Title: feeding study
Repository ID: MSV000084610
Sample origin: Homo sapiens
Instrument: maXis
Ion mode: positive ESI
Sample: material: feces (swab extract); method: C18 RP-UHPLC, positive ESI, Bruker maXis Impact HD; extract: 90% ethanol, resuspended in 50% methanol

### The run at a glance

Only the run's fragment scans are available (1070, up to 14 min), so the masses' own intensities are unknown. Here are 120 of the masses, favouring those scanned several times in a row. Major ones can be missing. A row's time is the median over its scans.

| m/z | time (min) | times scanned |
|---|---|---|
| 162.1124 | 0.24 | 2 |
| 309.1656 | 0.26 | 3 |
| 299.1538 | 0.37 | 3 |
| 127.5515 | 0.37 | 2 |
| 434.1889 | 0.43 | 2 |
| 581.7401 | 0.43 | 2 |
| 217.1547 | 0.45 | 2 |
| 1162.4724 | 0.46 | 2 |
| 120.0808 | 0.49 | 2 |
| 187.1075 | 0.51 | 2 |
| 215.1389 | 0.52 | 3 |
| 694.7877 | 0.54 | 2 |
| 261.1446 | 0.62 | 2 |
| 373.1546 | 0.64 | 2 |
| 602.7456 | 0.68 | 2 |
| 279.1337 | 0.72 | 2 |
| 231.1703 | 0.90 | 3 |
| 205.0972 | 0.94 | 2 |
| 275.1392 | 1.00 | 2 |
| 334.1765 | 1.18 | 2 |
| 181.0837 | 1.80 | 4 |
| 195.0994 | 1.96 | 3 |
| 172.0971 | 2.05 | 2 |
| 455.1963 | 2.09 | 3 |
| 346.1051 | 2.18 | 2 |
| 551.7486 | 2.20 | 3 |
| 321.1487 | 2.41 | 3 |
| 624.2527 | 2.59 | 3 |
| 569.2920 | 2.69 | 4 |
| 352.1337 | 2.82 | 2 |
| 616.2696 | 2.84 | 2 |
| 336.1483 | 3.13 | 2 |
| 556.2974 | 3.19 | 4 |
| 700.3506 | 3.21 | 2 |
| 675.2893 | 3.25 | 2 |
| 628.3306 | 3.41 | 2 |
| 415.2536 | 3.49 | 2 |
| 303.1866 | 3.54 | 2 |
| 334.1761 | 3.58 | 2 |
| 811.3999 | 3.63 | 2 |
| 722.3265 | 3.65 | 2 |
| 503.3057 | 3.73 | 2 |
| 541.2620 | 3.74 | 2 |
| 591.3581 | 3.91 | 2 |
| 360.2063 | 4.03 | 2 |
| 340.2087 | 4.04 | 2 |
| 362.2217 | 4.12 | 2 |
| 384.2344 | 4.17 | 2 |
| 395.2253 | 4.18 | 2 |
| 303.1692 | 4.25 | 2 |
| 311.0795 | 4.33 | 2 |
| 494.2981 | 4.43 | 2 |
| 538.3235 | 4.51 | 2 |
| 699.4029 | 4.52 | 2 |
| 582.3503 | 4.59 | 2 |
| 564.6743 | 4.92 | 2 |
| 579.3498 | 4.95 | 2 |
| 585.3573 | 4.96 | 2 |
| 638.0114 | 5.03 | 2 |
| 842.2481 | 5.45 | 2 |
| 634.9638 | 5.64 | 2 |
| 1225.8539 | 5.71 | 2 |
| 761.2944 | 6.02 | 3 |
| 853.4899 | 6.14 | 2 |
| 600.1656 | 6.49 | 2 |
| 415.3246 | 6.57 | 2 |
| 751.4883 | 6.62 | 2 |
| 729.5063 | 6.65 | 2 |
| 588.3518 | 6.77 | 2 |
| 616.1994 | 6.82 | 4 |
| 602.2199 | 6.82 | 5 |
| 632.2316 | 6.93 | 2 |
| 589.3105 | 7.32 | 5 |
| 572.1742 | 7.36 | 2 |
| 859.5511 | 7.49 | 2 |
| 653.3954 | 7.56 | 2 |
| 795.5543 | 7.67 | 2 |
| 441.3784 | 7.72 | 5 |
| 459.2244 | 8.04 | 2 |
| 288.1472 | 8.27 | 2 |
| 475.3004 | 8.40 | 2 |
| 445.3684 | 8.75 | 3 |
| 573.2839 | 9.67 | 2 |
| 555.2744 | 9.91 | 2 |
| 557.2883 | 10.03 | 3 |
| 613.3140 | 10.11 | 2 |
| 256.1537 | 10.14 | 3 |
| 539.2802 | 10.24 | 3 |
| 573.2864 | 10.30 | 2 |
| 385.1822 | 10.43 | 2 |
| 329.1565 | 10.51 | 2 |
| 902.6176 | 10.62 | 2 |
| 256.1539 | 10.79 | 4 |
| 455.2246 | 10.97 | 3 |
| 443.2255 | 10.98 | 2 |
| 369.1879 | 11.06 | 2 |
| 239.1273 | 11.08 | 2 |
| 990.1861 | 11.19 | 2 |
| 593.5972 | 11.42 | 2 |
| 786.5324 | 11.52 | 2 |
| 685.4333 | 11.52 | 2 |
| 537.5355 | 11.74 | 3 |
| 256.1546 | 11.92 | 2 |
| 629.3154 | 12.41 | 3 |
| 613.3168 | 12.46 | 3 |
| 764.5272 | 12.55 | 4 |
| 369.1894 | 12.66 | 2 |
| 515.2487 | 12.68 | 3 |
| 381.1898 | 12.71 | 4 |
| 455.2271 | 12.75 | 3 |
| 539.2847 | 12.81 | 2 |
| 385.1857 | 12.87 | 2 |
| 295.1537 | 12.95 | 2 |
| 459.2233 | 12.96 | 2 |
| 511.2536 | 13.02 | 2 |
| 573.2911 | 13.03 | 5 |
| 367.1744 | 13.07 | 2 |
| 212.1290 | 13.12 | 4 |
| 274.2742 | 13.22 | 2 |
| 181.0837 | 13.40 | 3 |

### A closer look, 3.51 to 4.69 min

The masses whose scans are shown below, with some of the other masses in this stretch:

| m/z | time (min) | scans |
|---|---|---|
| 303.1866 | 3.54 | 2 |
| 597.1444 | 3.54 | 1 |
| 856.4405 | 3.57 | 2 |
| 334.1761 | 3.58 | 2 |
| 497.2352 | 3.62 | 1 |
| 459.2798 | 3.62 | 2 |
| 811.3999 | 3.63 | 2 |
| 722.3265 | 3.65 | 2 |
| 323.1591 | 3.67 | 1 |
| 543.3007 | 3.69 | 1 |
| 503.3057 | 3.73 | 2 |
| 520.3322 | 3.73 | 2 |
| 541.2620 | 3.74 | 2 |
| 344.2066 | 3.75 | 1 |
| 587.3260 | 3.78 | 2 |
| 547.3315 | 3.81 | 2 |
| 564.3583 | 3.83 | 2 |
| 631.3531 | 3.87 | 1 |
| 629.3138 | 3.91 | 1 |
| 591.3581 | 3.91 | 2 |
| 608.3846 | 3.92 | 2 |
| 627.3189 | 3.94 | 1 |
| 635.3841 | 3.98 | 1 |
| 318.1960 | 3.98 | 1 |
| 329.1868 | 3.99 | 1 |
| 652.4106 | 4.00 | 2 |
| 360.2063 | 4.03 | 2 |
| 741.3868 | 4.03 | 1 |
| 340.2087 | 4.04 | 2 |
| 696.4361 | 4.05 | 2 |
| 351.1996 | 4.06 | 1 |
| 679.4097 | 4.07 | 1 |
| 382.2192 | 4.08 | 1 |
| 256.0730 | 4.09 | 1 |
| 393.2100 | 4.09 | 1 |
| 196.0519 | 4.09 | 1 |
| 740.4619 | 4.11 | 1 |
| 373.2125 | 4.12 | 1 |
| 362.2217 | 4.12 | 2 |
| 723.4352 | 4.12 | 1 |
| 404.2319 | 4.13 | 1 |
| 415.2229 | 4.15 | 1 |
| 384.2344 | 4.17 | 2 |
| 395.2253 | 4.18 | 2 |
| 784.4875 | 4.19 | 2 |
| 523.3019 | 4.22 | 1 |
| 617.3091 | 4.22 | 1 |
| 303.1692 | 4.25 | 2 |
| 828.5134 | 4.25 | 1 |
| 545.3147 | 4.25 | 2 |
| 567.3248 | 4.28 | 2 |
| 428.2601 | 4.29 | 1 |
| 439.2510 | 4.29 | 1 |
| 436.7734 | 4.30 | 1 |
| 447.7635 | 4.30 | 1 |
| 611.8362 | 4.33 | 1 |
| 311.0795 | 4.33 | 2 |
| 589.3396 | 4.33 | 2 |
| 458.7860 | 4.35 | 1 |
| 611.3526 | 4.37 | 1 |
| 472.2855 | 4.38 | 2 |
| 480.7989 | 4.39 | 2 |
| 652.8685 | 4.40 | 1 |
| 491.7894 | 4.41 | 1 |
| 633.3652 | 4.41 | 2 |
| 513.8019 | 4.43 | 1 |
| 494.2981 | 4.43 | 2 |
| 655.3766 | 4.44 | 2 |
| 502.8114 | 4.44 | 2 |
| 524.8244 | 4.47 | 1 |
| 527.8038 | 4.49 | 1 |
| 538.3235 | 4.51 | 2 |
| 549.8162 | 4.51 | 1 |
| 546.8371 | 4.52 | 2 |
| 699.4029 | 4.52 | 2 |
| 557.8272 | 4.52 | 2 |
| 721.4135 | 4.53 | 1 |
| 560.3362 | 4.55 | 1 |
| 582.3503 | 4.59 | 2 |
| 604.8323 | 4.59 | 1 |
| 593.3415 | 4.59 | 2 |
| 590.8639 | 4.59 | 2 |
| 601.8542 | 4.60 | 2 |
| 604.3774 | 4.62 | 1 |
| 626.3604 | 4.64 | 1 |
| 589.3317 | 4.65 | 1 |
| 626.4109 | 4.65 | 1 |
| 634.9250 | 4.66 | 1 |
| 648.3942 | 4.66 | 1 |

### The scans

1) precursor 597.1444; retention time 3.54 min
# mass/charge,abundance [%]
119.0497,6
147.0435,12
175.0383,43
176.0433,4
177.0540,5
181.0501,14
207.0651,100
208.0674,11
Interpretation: Tentative composition C26H29O16+. Estimated probability 0.79.
Peak assignments:
  207.0651: C11H11O4+
  181.0501: C9H9O4+
  177.0540: C10H9O3+
  175.0383: C10H7O3+
  147.0435: C9H7O2+
  119.0497: C8H7O+

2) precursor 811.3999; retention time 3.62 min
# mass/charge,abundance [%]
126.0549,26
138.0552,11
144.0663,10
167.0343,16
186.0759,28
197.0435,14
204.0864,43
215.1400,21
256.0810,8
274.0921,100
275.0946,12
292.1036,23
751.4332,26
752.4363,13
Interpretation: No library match. Formula: undetermined. Low-mass fragments fit 144.0663 C6H10NO3+, 138.0552 C7H8NO2+.

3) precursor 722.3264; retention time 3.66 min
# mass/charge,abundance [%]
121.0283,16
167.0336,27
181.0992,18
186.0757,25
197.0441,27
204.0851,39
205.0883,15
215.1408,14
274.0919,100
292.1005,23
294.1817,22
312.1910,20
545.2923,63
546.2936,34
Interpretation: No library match. Formula: undetermined. Mass differences fit C6H8O6 to 546.2936.

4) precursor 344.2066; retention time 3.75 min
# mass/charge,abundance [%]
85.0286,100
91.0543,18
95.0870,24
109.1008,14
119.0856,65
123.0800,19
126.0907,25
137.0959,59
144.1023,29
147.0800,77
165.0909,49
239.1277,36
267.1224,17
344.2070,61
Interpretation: Lipid: CAR 10:2;O2 (C17H29NO6, [M+H]+).
Peak assignments:
  344.2070: C17H30NO6+ precursor
  267.1224: C14H19O5+
  239.1277: C13H19O4+
  165.0909: C10H13O2+
  147.0800: C10H11O+
  144.1023: C7H14NO2+
  137.0959: C9H13O+
  126.0907: C7H12NO+
  123.0800: C8H11O+
  119.0856: C9H11+
  109.1008: C8H13+
  91.0543: C7H7+
  85.0286: C4H5O2+

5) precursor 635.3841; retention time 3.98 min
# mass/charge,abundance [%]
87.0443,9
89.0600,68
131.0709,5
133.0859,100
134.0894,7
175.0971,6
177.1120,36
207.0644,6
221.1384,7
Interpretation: Likely HO-PEG14-OH, OCCOCCOCCOCCOCCOCCOCCOCCOCCOCCOCCOCCOCCOCCO (C28H58O15, [M+H]+). Estimated probability 0.81.
Peak assignments:
  221.1384: C10H21O5+ (piece *CCOCCOCCOCCOCCO)
  207.0644: C11H11O4+
  177.1120: C8H17O4+ (piece *CCOCCOCCOCCO)
  175.0971: C8H15O4+
  133.0859: C6H13O3+ (piece *CCOCCOCCO)
  131.0709: C6H11O3+
  89.0600: C4H9O2+ (piece *CCOCCO)
  87.0443: C4H7O2+
Candidates for C28H58O15 [M+H]+, with the chance of each:
  HO-PEG14-OH, OCCOCCOCCOCCOCCOCCOCCOCCOCCOCCOCCOCCOCCOCCO (81%)
  other (19%)

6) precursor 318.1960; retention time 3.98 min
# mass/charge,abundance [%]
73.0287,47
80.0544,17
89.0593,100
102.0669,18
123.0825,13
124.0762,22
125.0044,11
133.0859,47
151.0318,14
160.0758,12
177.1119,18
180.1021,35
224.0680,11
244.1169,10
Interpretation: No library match. Formula: undetermined. Low-mass fragments fit 124.0762 C7H10NO+, 89.0593 C4H9O2+, 73.0287 C3H5O2+.

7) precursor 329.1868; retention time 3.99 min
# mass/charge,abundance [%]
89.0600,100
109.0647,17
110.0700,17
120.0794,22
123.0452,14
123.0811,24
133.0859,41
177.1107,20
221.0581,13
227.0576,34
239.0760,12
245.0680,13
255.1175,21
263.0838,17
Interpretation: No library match. Formula: undetermined. Low-mass fragments fit 133.0859 C6H13O3+, 123.0811 C8H11O+, 89.0600 C4H9O2+.

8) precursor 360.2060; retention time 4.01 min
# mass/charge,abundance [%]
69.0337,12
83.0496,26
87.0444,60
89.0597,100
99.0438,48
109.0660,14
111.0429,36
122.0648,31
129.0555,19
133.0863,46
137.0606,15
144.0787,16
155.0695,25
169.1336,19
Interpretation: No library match. Formula: undetermined. Low-mass fragments fit 169.1336 C9H17N2O+, 133.0863 C6H13O3+, 89.0597 C4H9O2+, 87.0444 C4H7O2+, 83.0496 C5H7O+, 69.0337 C4H5O+.

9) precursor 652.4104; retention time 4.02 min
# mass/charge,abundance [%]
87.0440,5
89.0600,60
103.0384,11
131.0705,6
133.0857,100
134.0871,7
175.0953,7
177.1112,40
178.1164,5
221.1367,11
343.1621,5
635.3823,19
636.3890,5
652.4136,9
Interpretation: Elutes with scan 5, and the two masses fit one molecule, C28H58O15, as [M+H]+ there and [M+NH4]+ here. Likely HO-PEG14-OH, OCCOCCOCCOCCOCCOCCOCCOCCOCCOCCOCCOCCOCCOCCO (C28H58O15, [M+NH4]+). Estimated probability 0.84.
Peak assignments:
  652.4136: C28H62NO15+ precursor
  635.3823: C28H59O15+ (NH3 lost)
  177.1112: C8H17O4+ (piece *CCOCCOCCOCCO)
  133.0857: C6H13O3+ (piece *CCOCCOCCO)
  131.0705: C6H11O3+
  103.0384: C4H7O3+
  89.0600: C4H9O2+ (piece *CCOCCO)
  87.0440: C4H7O2+
Candidates for C28H58O15 [M+NH4]+, with the chance of each:
  HO-PEG14-OH, OCCOCCOCCOCCOCCOCCOCCOCCOCCOCCOCCOCCOCCOCCO (84%)
  other (16%)

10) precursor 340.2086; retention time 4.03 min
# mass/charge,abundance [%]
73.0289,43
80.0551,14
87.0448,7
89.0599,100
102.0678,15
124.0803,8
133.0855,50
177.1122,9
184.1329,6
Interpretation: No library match. Formula: undetermined. Low-mass fragments fit 89.0599 C4H9O2+, 87.0448 C4H7O2+, 73.0289 C3H5O2+.

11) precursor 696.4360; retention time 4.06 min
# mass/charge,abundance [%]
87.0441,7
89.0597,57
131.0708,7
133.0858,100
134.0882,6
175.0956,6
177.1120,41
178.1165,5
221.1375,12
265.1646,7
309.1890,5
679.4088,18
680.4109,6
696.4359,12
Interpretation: Likely HO-PEG15-OH, OCCOCCOCCOCCOCCOCCOCCOCCOCCOCCOCCOCCOCCOCCOCCO (C30H62O16, [M+NH4]+). Estimated probability 0.75.
Peak assignments:
  696.4359: C30H66NO16+ precursor
  679.4088: C30H63O16+ (NH3 lost)
  265.1646: C12H25O6+ (piece *CCOCCOCCOCCOCCOCCO)
  221.1375: C10H21O5+ (piece *CCOCCOCCOCCOCCO)
  177.1120: C8H17O4+ (piece *CCOCCOCCOCCO)
  175.0956: C8H15O4+
  133.0858: C6H13O3+ (piece *CCOCCOCCO)
  131.0708: C6H11O3+
  89.0597: C4H9O2+ (piece *CCOCCO)
  87.0441: C4H7O2+
Candidates for C30H62O16 [M+NH4]+, with the chance of each:
  HO-PEG15-OH, OCCOCCOCCOCCOCCOCCOCCOCCOCCOCCOCCOCCOCCOCCOCCO (75%)
  other (25%)

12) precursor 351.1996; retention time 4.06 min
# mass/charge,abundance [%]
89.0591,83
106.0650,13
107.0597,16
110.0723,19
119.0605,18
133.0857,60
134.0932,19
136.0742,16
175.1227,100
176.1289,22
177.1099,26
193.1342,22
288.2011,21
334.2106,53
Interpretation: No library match. Formula: undetermined. Low-mass fragments fit 119.0605 C7H7N2+, 107.0597 C6H7N2+, 106.0650 C7H8N+, 89.0591 C4H9O2+.

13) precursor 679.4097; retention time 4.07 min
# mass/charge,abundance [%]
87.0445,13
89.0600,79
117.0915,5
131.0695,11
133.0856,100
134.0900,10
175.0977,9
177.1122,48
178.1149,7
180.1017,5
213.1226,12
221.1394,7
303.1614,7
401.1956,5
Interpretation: Appears at about the same time as scan 11, and together they fit one molecule, C30H62O16, as [M+NH4]+ there and [M+H]+ here. Tentatively HO-PEG15-OH, OCCOCCOCCOCCOCCOCCOCCOCCOCCOCCOCCOCCOCCOCCOCCO (C30H62O16, [M+H]+). Estimated probability 0.66.
Peak assignments:
  221.1394: C10H21O5+
  177.1122: C8H17O4+
  133.0856: C6H13O3+
  131.0695: C6H11O3+
  117.0915: C6H13O2+
  89.0600: C4H9O2+
  87.0445: C4H7O2+
Candidates for C30H62O16 [M+H]+, with the chance of each:
  HO-PEG15-OH, OCCOCCOCCOCCOCCOCCOCCOCCOCCOCCOCCOCCOCCOCCOCCO (66%)
  other (34%)

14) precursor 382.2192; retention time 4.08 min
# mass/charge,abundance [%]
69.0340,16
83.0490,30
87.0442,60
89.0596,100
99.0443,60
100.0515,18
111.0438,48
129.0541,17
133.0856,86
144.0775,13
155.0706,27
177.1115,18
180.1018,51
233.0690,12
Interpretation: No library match. Formula: undetermined. Low-mass fragments fit 155.0706 C8H11O3+, 99.0443 C5H7O2+, 89.0596 C4H9O2+, 87.0442 C4H7O2+, 69.0340 C4H5O+.

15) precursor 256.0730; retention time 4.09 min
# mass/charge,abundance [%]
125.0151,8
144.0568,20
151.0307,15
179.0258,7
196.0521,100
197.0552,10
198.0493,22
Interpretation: Ion C12H15ClNO3+, likely [M+H]+ of C12H14ClNO3; structure open. Estimated probability 1.00.
Peak assignments:
  196.0521: C10H11ClNO+ (C2H4O2 lost)
  179.0258: C10H8ClO+ (C2H7NO2 lost)
  151.0307: C9H8Cl+
  144.0568: C7H11ClN+
  125.0151: C7H6Cl+
Candidates for C12H14ClNO3 [M+H]+, with the chance of each:
  4-acetamido-3-(4-chlorophenyl)butanoic acid, CC(=O)NCC(CC(=O)O)c1ccc(Cl)cc1 (38%)
  other (62%)

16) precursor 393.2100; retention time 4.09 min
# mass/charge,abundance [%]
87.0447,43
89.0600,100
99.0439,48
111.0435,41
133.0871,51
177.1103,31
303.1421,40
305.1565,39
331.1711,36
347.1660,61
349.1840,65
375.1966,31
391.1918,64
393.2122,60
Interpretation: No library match. Formula: undetermined. Low-mass fragments fit 89.0600 C4H9O2+, 87.0447 C4H7O2+.

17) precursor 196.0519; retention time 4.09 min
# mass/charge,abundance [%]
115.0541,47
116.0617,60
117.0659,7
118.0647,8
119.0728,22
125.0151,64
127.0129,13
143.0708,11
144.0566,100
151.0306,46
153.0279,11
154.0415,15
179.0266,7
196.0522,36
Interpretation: Likely calcium adduct ion: CaC7H12N2O2+. Estimated probability 0.55.

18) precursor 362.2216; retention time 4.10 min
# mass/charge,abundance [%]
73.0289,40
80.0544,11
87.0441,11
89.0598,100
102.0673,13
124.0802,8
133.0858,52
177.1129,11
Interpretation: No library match. Formula: undetermined. Low-mass fragments fit 89.0598 C4H9O2+, 87.0441 C4H7O2+, 73.0289 C3H5O2+.

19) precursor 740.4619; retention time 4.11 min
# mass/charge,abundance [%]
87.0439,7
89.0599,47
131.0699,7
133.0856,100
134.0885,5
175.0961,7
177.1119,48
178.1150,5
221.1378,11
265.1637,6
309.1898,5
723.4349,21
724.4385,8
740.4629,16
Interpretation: Tentatively HO-PEG16-OH, OCCOCCOCCOCCOCCOCCOCCOCCOCCOCCOCCOCCOCCOCCOCCOCCO (C32H66O17, [M+NH4]+). Estimated probability 0.69.
Peak assignments:
  740.4629: C32H70NO17+ precursor
  723.4349: C32H67O17+ (NH3 lost)
  309.1898: C14H29O7+
  265.1637: C12H25O6+
  221.1378: C10H21O5+
  177.1119: C8H17O4+
  175.0961: C8H15O4+
  133.0856: C6H13O3+
  131.0699: C6H11O3+
  89.0599: C4H9O2+
  87.0439: C4H7O2+
Candidates for C32H66O17 [M+NH4]+, with the chance of each:
  HO-PEG16-OH, OCCOCCOCCOCCOCCOCCOCCOCCOCCOCCOCCOCCOCCOCCOCCOCCO (69%)
  other (31%)

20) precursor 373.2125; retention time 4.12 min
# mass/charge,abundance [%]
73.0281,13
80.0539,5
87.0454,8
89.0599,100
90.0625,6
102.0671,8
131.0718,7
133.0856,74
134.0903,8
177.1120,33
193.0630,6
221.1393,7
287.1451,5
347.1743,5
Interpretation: Likely magnesium adduct ion: MgC17H35NO4S+. Estimated probability 0.54.

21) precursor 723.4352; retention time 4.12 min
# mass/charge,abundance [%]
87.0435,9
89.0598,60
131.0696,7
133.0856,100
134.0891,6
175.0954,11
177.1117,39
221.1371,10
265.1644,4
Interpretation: Elutes with scan 19, and together they fit one molecule, C32H66O17, as [M+NH4]+ there and [M+H]+ here. Tentatively HO-PEG16-OH, OCCOCCOCCOCCOCCOCCOCCOCCOCCOCCOCCOCCOCCOCCOCCOCCO (C32H66O17, [M+H]+). Estimated probability 0.68. Likely class: Organooxygen compounds.
Peak assignments:
  265.1644: C12H25O6+
  177.1117: C8H17O4+
  133.0856: C6H13O3+
  131.0696: C6H11O3+
  89.0598: C4H9O2+
  87.0435: C4H7O2+
Candidates for C32H66O17 [M+H]+, with the chance of each:
  HO-PEG16-OH, OCCOCCOCCOCCOCCOCCOCCOCCOCCOCCOCCOCCOCCOCCOCCOCCO (68%)
  other (32%)

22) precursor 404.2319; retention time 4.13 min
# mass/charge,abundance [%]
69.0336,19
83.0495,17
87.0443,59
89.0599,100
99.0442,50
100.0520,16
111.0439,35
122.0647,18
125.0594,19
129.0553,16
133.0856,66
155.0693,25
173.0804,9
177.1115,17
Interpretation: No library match. Formula: undetermined. Low-mass fragments fit 129.0553 C6H9O3+, 99.0442 C5H7O2+, 89.0599 C4H9O2+, 87.0443 C4H7O2+, 83.0495 C5H7O+, 69.0336 C4H5O+.

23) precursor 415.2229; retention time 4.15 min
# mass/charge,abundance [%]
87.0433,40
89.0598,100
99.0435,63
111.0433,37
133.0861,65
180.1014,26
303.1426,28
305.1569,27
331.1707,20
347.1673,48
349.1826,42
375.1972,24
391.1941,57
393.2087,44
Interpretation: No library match. Formula: undetermined. Low-mass fragments fit 133.0861 C6H13O3+, 89.0598 C4H9O2+, 87.0433 C4H7O2+.

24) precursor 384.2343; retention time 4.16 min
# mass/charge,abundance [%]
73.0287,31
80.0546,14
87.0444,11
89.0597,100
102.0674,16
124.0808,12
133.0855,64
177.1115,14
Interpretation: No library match. Formula: undetermined. Low-mass fragments fit 89.0597 C4H9O2+, 87.0444 C4H7O2+, 73.0287 C3H5O2+.

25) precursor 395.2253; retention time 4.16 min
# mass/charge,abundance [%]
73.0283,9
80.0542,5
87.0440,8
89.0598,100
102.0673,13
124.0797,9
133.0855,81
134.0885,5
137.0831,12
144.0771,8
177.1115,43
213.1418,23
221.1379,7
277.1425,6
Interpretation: Likely magnesium adduct ion: MgC18H33N3O5+. Estimated probability 0.52.

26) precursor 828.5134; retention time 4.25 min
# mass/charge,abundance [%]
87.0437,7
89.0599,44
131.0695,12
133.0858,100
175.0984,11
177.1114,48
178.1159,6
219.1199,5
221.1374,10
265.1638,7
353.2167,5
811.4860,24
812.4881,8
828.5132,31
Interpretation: Tentatively OCCOCCOCCOCCOCCOCCOCCOCCOCCOCCOCCOCCOCCOCCOCCOCCOCCOCCO (C36H74O19, [M+NH4]+). Estimated probability 0.64.
Peak assignments:
  828.5132: C36H78NO19+ precursor
  811.4860: C36H75O19+ (NH3 lost)
  353.2167: C16H33O8+
  265.1638: C12H25O6+
  221.1374: C10H21O5+
  177.1114: C8H17O4+
  175.0984: C11H13NO+•
  133.0858: C6H13O3+
  131.0695: C6H11O3+
  89.0599: C4H9O2+
  87.0437: C4H7O2+
Candidates for C36H74O19 [M+NH4]+, with the chance of each:
  OCCOCCOCCOCCOCCOCCOCCOCCOCCOCCOCCOCCOCCOCCOCCOCCOCCOCCO (64%)
  other (36%)

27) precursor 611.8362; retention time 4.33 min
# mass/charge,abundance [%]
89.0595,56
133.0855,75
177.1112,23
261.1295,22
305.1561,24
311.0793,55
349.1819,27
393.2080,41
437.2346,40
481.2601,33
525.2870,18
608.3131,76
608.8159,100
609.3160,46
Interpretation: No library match. Formula: undetermined. Low-mass fragments fit 89.0595 C4H9O2+.

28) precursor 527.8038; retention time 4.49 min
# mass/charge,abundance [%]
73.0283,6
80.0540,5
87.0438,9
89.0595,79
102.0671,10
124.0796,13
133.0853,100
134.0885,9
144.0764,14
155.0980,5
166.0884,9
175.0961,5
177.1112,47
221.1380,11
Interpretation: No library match. Formula: undetermined. Low-mass fragments fit 144.0764 C5H10N3O2+, 89.0595 C4H9O2+, 87.0438 C4H7O2+, 73.0283 C3H5O2+.

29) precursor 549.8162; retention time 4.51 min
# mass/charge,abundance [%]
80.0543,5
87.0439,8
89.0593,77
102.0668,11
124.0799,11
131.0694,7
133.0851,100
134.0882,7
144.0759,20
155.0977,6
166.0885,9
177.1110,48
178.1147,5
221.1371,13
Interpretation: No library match. Formula: undetermined. Low-mass fragments fit 89.0593 C4H9O2+, 87.0439 C4H7O2+.

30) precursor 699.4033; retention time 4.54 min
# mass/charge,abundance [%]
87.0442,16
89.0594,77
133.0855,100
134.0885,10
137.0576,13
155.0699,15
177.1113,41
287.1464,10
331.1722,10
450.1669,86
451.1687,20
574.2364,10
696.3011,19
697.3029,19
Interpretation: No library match. Formula: undetermined. Low-mass fragments fit 89.0594 C4H9O2+, 87.0442 C4H7O2+.

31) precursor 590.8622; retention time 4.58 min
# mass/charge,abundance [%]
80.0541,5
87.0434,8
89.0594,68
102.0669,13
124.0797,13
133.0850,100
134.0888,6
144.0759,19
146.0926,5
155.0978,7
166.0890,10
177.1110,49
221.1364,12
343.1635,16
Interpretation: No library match. Formula: undetermined. Low-mass fragments fit 89.0594 C4H9O2+, 87.0434 C4H7O2+.

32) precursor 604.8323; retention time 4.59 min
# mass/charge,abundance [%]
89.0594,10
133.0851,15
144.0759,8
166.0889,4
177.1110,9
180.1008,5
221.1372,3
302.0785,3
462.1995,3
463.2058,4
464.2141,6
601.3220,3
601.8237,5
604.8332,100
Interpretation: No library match. Formula: undetermined. Low-mass fragments fit 89.0594 C4H9O2+.

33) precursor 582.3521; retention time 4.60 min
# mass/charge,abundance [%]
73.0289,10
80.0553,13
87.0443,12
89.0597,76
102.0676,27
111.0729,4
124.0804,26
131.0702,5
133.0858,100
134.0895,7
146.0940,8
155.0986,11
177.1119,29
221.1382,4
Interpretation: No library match. Formula: undetermined. Low-mass fragments fit 131.0702 C6H11O3+, 89.0597 C4H9O2+, 87.0443 C4H7O2+, 73.0289 C3H5O2+.

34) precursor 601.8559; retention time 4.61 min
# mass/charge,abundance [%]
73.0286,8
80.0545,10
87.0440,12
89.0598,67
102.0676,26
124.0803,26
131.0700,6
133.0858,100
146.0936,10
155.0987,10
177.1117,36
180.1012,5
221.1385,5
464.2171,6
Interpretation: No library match. Formula: undetermined. Low-mass fragments fit 89.0598 C4H9O2+, 87.0440 C4H7O2+, 73.0286 C3H5O2+.

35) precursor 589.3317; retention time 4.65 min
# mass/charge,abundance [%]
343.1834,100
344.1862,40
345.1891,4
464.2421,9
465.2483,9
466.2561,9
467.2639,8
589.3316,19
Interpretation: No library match. Formula: undetermined.

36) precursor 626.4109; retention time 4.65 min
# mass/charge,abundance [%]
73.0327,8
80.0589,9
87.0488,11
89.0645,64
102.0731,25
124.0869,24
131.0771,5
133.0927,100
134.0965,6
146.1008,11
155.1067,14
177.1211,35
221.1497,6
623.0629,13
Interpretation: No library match. Formula: undetermined. Low-mass fragments fit 155.1067 C9H15O2+, 124.0869 C6H10N3+.

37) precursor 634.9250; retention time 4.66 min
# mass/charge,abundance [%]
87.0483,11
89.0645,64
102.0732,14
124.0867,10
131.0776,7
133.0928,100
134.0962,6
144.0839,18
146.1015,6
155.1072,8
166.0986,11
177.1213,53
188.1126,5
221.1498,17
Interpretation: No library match. Formula: undetermined. Low-mass fragments fit 155.1072 C9H15O2+, 124.0867 C6H10N3+.

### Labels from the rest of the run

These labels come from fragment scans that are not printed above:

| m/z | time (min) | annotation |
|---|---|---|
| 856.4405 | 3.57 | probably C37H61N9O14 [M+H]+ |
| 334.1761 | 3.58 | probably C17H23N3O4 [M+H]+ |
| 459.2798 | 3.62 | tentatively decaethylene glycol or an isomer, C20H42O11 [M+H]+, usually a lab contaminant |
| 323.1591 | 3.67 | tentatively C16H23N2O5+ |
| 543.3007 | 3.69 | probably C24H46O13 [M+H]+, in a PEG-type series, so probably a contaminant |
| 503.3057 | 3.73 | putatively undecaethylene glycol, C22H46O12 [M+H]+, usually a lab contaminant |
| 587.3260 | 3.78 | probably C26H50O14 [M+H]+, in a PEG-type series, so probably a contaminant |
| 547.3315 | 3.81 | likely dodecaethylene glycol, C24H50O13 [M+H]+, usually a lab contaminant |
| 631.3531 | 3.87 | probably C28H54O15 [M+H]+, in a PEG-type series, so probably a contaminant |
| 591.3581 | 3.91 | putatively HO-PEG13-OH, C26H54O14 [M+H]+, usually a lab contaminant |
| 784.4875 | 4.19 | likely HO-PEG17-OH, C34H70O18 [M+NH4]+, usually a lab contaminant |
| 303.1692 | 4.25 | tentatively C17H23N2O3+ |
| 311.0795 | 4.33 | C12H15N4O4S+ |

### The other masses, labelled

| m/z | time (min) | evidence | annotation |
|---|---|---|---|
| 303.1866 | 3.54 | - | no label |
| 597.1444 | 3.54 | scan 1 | tentatively C26H29O16+ |
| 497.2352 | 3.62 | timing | probably [M+K]+ of the molecule that gives 459.2798 (tentatively decaethylene glycol or an isomer), usually a lab contaminant |
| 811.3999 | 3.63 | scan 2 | no label |
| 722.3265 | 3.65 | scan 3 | no label |
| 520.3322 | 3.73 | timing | probably [M+NH4]+ of the molecule that gives 503.3057 (putatively undecaethylene glycol), usually a lab contaminant |
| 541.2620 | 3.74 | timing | probably [M+K]+ of the molecule that gives 503.3057 (putatively undecaethylene glycol), usually a lab contaminant |
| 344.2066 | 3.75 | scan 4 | CAR 10:2;O2, C17H29NO6 [M+H]+ |
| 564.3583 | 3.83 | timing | probably [M+NH4]+ of the molecule that gives 547.3315 (likely dodecaethylene glycol), usually a lab contaminant |
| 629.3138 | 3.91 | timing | probably [M+K]+ of the molecule that gives 591.3581 (putatively HO-PEG13-OH), usually a lab contaminant |
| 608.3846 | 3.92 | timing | probably [M+NH4]+ of the molecule that gives 591.3581 (putatively HO-PEG13-OH), usually a lab contaminant |
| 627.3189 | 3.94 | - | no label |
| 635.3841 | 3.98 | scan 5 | likely HO-PEG14-OH, C28H58O15 [M+H]+, usually a lab contaminant |
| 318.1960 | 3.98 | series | likely an ethoxylated polymer, one of a series 44.026 Da apart in neutral mass |
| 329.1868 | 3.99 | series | likely an ethoxylated polymer, one of a series 44.026 Da apart in neutral mass |
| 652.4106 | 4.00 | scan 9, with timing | probably [M+NH4]+ of the molecule that gives 635.3841 (likely HO-PEG14-OH), usually a lab contaminant |
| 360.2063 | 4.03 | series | likely an ethoxylated polymer, one of a series 44.026 Da apart in neutral mass |
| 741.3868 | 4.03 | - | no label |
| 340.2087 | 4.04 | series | likely an ethoxylated polymer, one of a series 44.026 Da apart in neutral mass |
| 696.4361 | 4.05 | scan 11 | likely HO-PEG15-OH, C30H62O16 [M+NH4]+, usually a lab contaminant |
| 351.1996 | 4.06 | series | likely an ethoxylated polymer, one of a series 44.026 Da apart in neutral mass |
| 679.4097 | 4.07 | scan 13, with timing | probably [M+H]+ of the molecule that gives 696.4361 (likely HO-PEG15-OH), usually a lab contaminant |
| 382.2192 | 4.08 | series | likely an ethoxylated polymer, one of a series 44.026 Da apart in neutral mass |
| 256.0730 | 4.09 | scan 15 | probably C12H14ClNO3 [M+H]+ |
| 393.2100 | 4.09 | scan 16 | no label |
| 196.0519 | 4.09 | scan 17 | probably a calcium adduct ion |
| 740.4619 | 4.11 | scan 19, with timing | probably [M+NH4]+ of the molecule that gives 723.4352 (tentatively HO-PEG16-OH), usually a lab contaminant |
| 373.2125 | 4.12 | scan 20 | probably a magnesium adduct ion, in a PEG-type series, so probably a contaminant |
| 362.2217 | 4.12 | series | likely an ethoxylated polymer, one of a series 44.026 Da apart in neutral mass |
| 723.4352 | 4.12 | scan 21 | tentatively HO-PEG16-OH, C32H66O17 [M+H]+, usually a lab contaminant |
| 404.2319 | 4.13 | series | likely an ethoxylated polymer, one of a series 44.026 Da apart in neutral mass |
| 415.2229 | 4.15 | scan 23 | no label |
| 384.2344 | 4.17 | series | likely an ethoxylated polymer, one of a series 44.026 Da apart in neutral mass |
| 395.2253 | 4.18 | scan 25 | probably a magnesium adduct ion, in a PEG-type series, so probably a contaminant |
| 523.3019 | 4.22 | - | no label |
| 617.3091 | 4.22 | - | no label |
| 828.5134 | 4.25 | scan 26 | tentatively OCCOCCOCCOCCOCCOCCOCCOCCOCCOCCOCCOCCOCCOCCOCCOCCOCCOCCO, C36H74O19 [M+NH4]+, usually a lab contaminant |
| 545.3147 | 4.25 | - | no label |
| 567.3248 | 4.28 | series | likely an ethoxylated polymer, one of a series 44.026 Da apart in neutral mass |
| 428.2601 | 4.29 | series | likely an ethoxylated polymer, one of a series 44.026 Da apart in neutral mass |
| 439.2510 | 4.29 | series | likely an ethoxylated polymer, one of a series 44.026 Da apart in neutral mass |
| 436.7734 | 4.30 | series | likely an ethoxylated polymer, one of a series 44.026 Da apart in neutral mass |
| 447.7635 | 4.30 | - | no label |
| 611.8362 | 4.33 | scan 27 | no label |
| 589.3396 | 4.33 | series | likely an ethoxylated polymer, one of a series 44.026 Da apart in neutral mass |
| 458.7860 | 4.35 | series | likely an ethoxylated polymer, one of a series 44.026 Da apart in neutral mass |
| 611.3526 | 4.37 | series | likely an ethoxylated polymer, one of a series 44.026 Da apart in neutral mass |
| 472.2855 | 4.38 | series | likely an ethoxylated polymer, one of a series 44.026 Da apart in neutral mass |
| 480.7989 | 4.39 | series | likely an ethoxylated polymer, one of a series 44.026 Da apart in neutral mass |
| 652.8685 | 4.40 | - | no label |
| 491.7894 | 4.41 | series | likely an ethoxylated polymer, one of a series 44.026 Da apart in neutral mass |
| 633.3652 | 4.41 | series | likely an ethoxylated polymer, one of a series 44.026 Da apart in neutral mass |
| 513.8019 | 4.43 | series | likely an ethoxylated polymer, one of a series 44.026 Da apart in neutral mass |
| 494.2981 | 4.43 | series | likely an ethoxylated polymer, one of a series 44.026 Da apart in neutral mass |
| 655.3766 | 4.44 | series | likely an ethoxylated polymer, one of a series 44.026 Da apart in neutral mass |
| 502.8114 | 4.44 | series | likely an ethoxylated polymer, one of a series 44.026 Da apart in neutral mass |
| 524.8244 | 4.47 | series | likely an ethoxylated polymer, one of a series 44.026 Da apart in neutral mass |
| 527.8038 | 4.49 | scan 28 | no label |
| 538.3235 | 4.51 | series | likely an ethoxylated polymer, one of a series 44.026 Da apart in neutral mass |
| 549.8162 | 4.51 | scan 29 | no label |
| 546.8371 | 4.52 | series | likely an ethoxylated polymer, one of a series 44.026 Da apart in neutral mass |
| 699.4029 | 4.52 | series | likely an ethoxylated polymer, one of a series 44.026 Da apart in neutral mass |
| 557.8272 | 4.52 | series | likely an ethoxylated polymer, one of a series 44.026 Da apart in neutral mass |
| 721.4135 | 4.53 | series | likely an ethoxylated polymer, one of a series 44.026 Da apart in neutral mass |
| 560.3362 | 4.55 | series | likely an ethoxylated polymer, one of a series 44.026 Da apart in neutral mass |
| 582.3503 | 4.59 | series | likely an ethoxylated polymer, one of a series 44.026 Da apart in neutral mass |
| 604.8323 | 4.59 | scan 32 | no label |
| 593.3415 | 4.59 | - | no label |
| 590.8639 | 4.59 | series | likely an ethoxylated polymer, one of a series 44.026 Da apart in neutral mass |
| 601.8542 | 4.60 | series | likely an ethoxylated polymer, one of a series 44.026 Da apart in neutral mass |
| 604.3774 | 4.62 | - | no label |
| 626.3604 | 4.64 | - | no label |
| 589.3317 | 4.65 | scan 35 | no label |
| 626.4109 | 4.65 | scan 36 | no label |
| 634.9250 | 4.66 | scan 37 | no label |
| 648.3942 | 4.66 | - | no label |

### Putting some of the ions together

- At 3.62 min, 2 masses probably come from one molecule, tentatively decaethylene glycol or an isomer (C20H42O11), usually a lab contaminant: 459.2798 [M+H]+ and 497.2352 [M+K]+.
- At 3.73 min, 3 masses probably come from one molecule, putatively undecaethylene glycol (C22H46O12), usually a lab contaminant: 503.3057 [M+H]+, 520.3322 [M+NH4]+ and 541.2620 [M+K]+.
- At 3.81 min, 2 masses probably come from one molecule, likely dodecaethylene glycol (C24H50O13), usually a lab contaminant: 547.3315 [M+H]+ and 564.3583 [M+NH4]+.
- At 3.91 min, 3 masses probably come from one molecule, putatively HO-PEG13-OH (C26H54O14), usually a lab contaminant: 591.3581 [M+H]+, 608.3846 [M+NH4]+ and 629.3138 [M+K]+.
- At 3.98 min, 2 masses probably come from one molecule, likely HO-PEG14-OH (C28H58O15), usually a lab contaminant: 635.3841 [M+H]+ and 652.4106 [M+NH4]+.
- At 4.05 min, 2 masses probably come from one molecule, likely HO-PEG15-OH (C30H62O16), usually a lab contaminant: 696.4361 [M+NH4]+ and 679.4097 [M+H]+.
- At 4.12 min, 2 masses probably come from one molecule, tentatively HO-PEG16-OH (C32H66O17), usually a lab contaminant: 723.4352 [M+H]+ and 740.4619 [M+NH4]+.